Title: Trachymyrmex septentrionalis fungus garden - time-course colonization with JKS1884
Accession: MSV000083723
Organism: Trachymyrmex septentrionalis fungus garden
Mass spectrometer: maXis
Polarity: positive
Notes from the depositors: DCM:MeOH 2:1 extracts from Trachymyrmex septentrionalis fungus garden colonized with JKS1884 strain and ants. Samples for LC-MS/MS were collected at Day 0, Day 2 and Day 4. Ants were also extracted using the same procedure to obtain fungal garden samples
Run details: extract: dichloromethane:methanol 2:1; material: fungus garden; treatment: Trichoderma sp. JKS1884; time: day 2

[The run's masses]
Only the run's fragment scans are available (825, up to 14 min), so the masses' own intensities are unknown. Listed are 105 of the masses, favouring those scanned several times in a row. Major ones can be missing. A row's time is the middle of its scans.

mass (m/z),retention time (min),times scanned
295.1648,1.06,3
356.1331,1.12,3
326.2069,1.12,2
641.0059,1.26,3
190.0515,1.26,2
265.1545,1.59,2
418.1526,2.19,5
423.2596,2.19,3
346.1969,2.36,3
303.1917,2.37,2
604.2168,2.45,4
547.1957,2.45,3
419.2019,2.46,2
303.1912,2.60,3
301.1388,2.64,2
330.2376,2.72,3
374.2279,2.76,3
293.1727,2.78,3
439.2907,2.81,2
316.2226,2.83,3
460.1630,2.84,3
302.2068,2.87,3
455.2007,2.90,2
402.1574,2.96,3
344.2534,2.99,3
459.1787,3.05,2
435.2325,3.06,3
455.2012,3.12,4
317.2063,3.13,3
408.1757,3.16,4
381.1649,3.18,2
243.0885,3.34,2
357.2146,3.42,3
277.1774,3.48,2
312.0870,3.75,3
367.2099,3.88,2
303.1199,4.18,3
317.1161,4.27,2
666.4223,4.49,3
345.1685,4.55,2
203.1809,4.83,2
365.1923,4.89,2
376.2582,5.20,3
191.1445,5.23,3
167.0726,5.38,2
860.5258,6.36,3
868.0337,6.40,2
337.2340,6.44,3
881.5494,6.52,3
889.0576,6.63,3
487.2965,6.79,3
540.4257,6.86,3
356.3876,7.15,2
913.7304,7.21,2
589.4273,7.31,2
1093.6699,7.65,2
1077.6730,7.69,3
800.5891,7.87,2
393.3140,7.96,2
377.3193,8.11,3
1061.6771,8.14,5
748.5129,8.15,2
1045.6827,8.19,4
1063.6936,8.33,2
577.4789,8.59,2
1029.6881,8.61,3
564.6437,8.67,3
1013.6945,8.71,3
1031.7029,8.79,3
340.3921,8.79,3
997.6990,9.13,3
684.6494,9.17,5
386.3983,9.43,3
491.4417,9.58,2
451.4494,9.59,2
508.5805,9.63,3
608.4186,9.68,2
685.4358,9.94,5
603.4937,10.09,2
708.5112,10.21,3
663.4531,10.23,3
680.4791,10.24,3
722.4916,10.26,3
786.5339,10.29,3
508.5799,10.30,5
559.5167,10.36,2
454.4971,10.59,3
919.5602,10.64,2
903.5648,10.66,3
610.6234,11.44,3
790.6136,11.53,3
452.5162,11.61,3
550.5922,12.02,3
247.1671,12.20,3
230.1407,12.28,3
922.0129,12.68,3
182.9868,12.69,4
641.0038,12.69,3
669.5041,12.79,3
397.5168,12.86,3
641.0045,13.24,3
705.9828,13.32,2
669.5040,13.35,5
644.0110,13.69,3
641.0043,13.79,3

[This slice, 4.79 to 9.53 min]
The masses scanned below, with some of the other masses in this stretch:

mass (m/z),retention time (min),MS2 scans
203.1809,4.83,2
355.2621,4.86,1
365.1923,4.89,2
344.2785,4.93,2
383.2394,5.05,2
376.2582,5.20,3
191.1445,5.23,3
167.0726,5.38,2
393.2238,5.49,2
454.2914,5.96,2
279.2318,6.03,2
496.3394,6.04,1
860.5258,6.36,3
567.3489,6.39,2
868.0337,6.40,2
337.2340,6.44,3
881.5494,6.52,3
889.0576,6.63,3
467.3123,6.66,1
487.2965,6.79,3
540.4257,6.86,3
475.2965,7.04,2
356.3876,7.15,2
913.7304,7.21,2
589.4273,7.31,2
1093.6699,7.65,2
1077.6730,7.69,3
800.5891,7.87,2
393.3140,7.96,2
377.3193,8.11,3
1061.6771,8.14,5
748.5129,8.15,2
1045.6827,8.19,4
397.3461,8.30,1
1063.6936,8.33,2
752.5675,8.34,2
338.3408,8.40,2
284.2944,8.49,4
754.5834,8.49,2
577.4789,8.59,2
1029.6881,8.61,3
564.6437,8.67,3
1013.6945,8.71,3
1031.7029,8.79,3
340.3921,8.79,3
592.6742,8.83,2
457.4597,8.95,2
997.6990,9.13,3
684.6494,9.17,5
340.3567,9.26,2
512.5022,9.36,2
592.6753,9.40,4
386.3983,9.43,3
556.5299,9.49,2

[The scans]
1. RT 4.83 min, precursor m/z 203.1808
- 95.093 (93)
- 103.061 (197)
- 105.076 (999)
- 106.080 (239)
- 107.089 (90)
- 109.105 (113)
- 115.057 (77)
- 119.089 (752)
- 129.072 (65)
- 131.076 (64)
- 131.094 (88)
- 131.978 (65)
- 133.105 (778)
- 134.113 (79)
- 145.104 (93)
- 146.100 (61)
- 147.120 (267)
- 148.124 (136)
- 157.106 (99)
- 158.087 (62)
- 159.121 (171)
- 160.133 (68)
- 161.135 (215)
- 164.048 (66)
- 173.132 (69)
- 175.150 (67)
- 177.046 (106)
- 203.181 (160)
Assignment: The ion is C15H23+. Much of the strong signal is not assigned to this ion.

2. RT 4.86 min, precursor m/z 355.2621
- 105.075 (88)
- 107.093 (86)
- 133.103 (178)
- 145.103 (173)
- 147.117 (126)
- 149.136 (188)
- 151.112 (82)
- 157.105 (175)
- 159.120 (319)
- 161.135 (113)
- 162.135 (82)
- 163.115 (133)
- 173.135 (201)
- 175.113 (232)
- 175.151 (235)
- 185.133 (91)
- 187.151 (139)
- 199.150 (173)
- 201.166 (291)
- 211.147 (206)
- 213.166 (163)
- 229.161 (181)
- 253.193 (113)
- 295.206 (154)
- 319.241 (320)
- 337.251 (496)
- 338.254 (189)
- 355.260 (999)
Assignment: Low-mass fragments fit 147.117 C11H15+, 145.103 C11H13+, 133.103 C10H13+.

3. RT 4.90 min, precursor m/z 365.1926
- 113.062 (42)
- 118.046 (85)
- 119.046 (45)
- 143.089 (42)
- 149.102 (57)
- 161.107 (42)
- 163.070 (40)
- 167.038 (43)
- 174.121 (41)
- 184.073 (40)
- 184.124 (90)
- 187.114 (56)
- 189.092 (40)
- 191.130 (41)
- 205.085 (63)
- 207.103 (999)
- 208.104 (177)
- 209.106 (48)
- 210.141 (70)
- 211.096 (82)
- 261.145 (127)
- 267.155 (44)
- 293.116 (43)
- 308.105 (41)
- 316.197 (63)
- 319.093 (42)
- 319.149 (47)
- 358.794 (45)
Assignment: Fragment formulas: 211.096 C9H16NaO4+, 207.103 C12H15O3+, 205.085 C10H14NaO3+, 191.130 C9H19O4+, 189.092 C12H13O2+. Tentative composition C18H30NaO6+. Confidence 0.58.

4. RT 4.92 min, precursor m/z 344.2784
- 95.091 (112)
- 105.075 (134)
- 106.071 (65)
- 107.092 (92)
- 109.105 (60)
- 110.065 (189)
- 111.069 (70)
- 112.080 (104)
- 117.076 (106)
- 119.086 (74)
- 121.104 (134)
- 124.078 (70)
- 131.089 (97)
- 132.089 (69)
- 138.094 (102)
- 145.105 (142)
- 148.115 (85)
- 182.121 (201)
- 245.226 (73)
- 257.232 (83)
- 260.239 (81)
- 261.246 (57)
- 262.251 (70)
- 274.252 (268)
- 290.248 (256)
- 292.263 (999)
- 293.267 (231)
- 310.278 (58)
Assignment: Tentative composition C19H38NO4+. This scan alone may not settle the call.

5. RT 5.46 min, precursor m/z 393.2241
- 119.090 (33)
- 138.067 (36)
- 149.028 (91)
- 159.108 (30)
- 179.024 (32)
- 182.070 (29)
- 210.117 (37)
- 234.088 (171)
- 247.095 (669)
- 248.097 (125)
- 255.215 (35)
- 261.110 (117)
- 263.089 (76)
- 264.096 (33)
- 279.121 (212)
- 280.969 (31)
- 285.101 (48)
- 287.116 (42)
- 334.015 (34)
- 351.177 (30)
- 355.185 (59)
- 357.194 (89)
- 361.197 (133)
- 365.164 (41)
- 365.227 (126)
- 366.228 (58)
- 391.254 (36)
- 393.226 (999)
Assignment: Fragments: 279.121 C13H20NaO5+, 247.095 C12H16NaO4+. Tentative composition C20H34NaO6+. Confidence 0.81.

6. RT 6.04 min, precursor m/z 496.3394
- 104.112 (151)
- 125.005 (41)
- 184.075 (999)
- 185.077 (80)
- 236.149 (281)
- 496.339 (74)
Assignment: The ion is C24H51NO7P+. Confidence 1.00. Class: Glycerophospholipids.

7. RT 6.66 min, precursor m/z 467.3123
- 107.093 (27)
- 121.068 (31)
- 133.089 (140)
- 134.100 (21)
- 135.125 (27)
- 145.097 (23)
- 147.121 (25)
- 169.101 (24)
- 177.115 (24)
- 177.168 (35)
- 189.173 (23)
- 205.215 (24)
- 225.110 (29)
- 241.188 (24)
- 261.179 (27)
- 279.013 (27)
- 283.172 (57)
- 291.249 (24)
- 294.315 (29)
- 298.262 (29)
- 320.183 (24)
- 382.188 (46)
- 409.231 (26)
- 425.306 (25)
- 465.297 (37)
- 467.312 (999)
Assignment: Losses from the precursor: C2H2O to 425.306. Low-mass fragments fit 145.097 C6H13N2O2+.

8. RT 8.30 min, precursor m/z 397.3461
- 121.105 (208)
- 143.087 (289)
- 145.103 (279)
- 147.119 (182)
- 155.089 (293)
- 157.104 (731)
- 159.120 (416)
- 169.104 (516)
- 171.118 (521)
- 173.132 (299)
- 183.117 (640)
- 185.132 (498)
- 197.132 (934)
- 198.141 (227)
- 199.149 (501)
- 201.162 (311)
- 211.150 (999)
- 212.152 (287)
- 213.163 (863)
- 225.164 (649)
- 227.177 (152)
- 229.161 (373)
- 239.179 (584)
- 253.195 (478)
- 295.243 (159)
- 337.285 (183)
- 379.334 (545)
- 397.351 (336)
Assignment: The ion is C28H45O+. Confidence 1.00.

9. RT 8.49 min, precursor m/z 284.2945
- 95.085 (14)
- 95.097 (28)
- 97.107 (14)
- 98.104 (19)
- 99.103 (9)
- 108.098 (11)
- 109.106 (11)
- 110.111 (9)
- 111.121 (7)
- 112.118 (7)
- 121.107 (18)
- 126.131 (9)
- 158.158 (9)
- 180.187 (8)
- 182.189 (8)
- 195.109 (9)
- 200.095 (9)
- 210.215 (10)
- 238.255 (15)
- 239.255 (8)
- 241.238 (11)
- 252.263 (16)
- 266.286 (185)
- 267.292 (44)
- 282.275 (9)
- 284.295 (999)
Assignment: Likely formula C18H37NO ([M+H]+, ion C18H38NO+). Confidence 0.97.

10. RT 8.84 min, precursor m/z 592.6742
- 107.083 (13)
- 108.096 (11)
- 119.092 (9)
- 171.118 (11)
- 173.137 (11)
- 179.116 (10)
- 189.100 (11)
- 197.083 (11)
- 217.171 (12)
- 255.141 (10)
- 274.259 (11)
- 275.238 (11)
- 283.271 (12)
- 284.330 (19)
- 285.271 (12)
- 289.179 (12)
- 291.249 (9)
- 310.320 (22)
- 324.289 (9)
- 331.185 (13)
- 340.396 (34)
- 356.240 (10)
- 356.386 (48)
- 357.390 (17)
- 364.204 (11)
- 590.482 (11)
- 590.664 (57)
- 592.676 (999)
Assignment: Tentative composition C41H86N+.

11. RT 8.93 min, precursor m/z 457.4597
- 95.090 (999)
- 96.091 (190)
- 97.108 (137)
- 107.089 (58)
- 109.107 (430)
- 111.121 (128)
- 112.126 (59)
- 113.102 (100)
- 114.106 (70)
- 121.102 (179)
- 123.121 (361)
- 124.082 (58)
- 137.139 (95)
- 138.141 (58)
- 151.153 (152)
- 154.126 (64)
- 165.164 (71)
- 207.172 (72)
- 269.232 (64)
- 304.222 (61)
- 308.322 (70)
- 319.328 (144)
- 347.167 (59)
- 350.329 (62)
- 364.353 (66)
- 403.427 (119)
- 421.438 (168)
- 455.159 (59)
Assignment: Fragments: 165.164 C12H21+, 121.102 C9H13+. Likely formula C29H60O3 ([M+H]+, ion C29H61O3+). Much of the strong signal is not assigned to this ion.

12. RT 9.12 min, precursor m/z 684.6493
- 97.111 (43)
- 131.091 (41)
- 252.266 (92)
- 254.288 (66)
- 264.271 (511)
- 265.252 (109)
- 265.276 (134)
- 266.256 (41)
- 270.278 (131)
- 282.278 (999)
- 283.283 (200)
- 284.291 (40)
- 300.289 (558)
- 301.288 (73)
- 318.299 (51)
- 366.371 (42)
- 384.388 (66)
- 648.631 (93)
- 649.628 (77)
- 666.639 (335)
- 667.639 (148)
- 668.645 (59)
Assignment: Tentative composition C42H86NO5+. This scan alone may not settle the call.

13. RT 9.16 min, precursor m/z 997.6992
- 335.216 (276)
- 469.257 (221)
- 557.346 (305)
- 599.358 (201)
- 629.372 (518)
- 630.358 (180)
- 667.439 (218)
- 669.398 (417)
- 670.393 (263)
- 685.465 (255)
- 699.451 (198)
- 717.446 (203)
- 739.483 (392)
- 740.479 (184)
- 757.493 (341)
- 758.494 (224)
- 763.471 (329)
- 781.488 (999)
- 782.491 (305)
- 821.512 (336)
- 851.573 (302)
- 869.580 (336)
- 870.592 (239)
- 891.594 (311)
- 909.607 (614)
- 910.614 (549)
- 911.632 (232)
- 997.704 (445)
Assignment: Tentative composition C61H99NaO7P+. This ion alone may not settle the call.

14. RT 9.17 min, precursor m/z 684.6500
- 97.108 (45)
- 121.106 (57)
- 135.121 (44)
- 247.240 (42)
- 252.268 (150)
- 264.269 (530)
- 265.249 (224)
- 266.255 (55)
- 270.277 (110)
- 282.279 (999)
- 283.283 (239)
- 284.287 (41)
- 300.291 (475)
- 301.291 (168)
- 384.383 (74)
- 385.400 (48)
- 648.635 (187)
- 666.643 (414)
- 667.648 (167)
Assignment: Tentatively the lipid Cer 42:0;O4 (C42H85NO5, [M+H]+). Confidence 0.52.

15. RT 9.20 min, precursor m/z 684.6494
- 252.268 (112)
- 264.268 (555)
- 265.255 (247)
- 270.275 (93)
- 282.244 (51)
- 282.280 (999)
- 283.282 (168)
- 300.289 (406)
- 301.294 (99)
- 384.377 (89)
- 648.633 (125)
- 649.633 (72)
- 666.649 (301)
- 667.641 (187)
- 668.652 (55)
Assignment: Likely formula C42H85NO5 ([M+H]+, ion C42H86NO5+). This scan alone may not settle the call. Confidence 0.86.

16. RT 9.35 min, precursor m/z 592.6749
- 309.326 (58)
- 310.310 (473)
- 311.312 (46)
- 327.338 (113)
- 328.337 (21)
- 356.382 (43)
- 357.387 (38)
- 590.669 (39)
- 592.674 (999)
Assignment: Tentative composition C41H86N+.

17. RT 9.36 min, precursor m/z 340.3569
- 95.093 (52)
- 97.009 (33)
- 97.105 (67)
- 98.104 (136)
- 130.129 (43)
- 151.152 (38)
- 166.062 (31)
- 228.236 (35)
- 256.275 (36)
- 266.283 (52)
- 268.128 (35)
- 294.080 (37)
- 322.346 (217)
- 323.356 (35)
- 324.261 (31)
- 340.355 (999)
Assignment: Tentative composition C22H46NO+. This scan alone may not settle the call.

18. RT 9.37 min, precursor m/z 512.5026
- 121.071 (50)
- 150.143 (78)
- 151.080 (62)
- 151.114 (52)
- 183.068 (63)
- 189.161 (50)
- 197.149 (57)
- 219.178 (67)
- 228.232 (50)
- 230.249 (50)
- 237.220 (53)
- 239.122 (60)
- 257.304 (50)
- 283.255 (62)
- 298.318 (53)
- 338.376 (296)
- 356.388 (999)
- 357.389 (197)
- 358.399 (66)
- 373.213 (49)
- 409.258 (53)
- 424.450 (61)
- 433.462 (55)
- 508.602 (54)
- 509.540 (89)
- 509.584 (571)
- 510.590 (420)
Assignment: Tentative composition C32H66NO3+. This scan alone may not settle the call.

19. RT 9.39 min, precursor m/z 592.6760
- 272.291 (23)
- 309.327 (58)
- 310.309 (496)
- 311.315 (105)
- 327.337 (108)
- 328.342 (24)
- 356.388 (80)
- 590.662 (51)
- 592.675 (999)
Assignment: Tentative composition C41H86N+.

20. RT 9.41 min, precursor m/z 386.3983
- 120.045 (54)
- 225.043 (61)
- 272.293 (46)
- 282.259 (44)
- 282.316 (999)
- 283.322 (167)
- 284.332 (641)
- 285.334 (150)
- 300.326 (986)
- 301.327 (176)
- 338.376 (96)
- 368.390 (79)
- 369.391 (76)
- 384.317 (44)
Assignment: Peaks explained: 368.390 C24H50NO+, 300.326 C19H42NO+, 284.332 C19H42N+, 282.316 C19H40N+. Likely formula C24H51NO2 ([M+H]+, ion C24H52NO2+). Confidence 0.72.

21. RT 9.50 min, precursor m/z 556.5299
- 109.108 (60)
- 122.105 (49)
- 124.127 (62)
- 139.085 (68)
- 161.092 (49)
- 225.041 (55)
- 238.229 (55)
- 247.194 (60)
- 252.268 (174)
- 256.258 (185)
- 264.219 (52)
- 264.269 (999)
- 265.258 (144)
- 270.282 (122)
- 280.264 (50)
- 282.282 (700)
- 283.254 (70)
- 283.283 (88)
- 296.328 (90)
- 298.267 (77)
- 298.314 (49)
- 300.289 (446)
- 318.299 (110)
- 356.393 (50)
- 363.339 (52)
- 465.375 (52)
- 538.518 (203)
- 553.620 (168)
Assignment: Peaks explained: 282.282 C18H36NO+, 270.282 C17H36NO+, 264.269 C18H34N+, 252.268 C17H34N+. Probably Cer 34:0;O3, C34H69NO4, as [M+H]+. Confidence 0.72.

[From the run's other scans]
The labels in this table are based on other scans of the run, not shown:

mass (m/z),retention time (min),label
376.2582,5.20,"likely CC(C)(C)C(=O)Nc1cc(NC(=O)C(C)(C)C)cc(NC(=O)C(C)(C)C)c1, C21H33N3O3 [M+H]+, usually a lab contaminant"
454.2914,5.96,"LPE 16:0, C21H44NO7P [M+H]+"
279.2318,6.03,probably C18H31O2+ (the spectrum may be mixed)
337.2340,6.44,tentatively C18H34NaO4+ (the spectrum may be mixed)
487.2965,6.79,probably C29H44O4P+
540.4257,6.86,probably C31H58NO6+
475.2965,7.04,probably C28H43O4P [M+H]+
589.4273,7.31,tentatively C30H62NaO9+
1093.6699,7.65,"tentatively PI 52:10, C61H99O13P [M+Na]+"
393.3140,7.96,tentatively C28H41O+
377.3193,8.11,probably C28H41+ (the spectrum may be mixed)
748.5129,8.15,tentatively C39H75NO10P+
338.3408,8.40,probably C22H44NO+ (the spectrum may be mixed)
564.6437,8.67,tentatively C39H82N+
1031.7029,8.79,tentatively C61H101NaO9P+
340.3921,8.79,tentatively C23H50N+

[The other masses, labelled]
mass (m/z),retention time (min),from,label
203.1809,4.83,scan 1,probably C15H23+ (the spectrum may be mixed)
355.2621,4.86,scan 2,unknown
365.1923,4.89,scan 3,tentatively C18H30NaO6+
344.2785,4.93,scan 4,tentatively C19H38NO4+
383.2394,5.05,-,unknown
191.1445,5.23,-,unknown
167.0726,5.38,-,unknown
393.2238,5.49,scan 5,tentatively C20H34NaO6+
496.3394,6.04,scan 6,C24H51NO7P+
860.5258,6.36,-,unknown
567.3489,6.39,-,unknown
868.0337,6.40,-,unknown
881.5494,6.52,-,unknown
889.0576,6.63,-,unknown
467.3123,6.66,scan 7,unknown
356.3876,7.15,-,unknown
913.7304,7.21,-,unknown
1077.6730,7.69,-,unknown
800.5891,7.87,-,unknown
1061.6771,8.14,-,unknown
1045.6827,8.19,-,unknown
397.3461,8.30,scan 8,C28H45O+
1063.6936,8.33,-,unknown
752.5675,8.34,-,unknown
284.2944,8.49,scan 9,probably C18H37NO [M+H]+
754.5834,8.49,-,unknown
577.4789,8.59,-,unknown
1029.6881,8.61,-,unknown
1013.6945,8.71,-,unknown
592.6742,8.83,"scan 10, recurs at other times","tentatively C41H86N+ (perhaps background, or a peak's tail)"
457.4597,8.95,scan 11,probably C29H60O3 [M+H]+ (the spectrum may be mixed)
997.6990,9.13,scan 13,tentatively C61H99NaO7P+
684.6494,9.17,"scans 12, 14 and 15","tentatively Cer 42:0;O4, C42H85NO5 [M+H]+"
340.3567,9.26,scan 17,tentatively C22H46NO+
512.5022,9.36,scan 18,tentatively C32H66NO3+
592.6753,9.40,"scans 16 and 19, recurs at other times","tentatively C41H86N+ (perhaps background, or a peak's tail)"
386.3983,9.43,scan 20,probably C24H51NO2 [M+H]+
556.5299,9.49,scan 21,"likely Cer 34:0;O3, C34H69NO4 [M+H]+"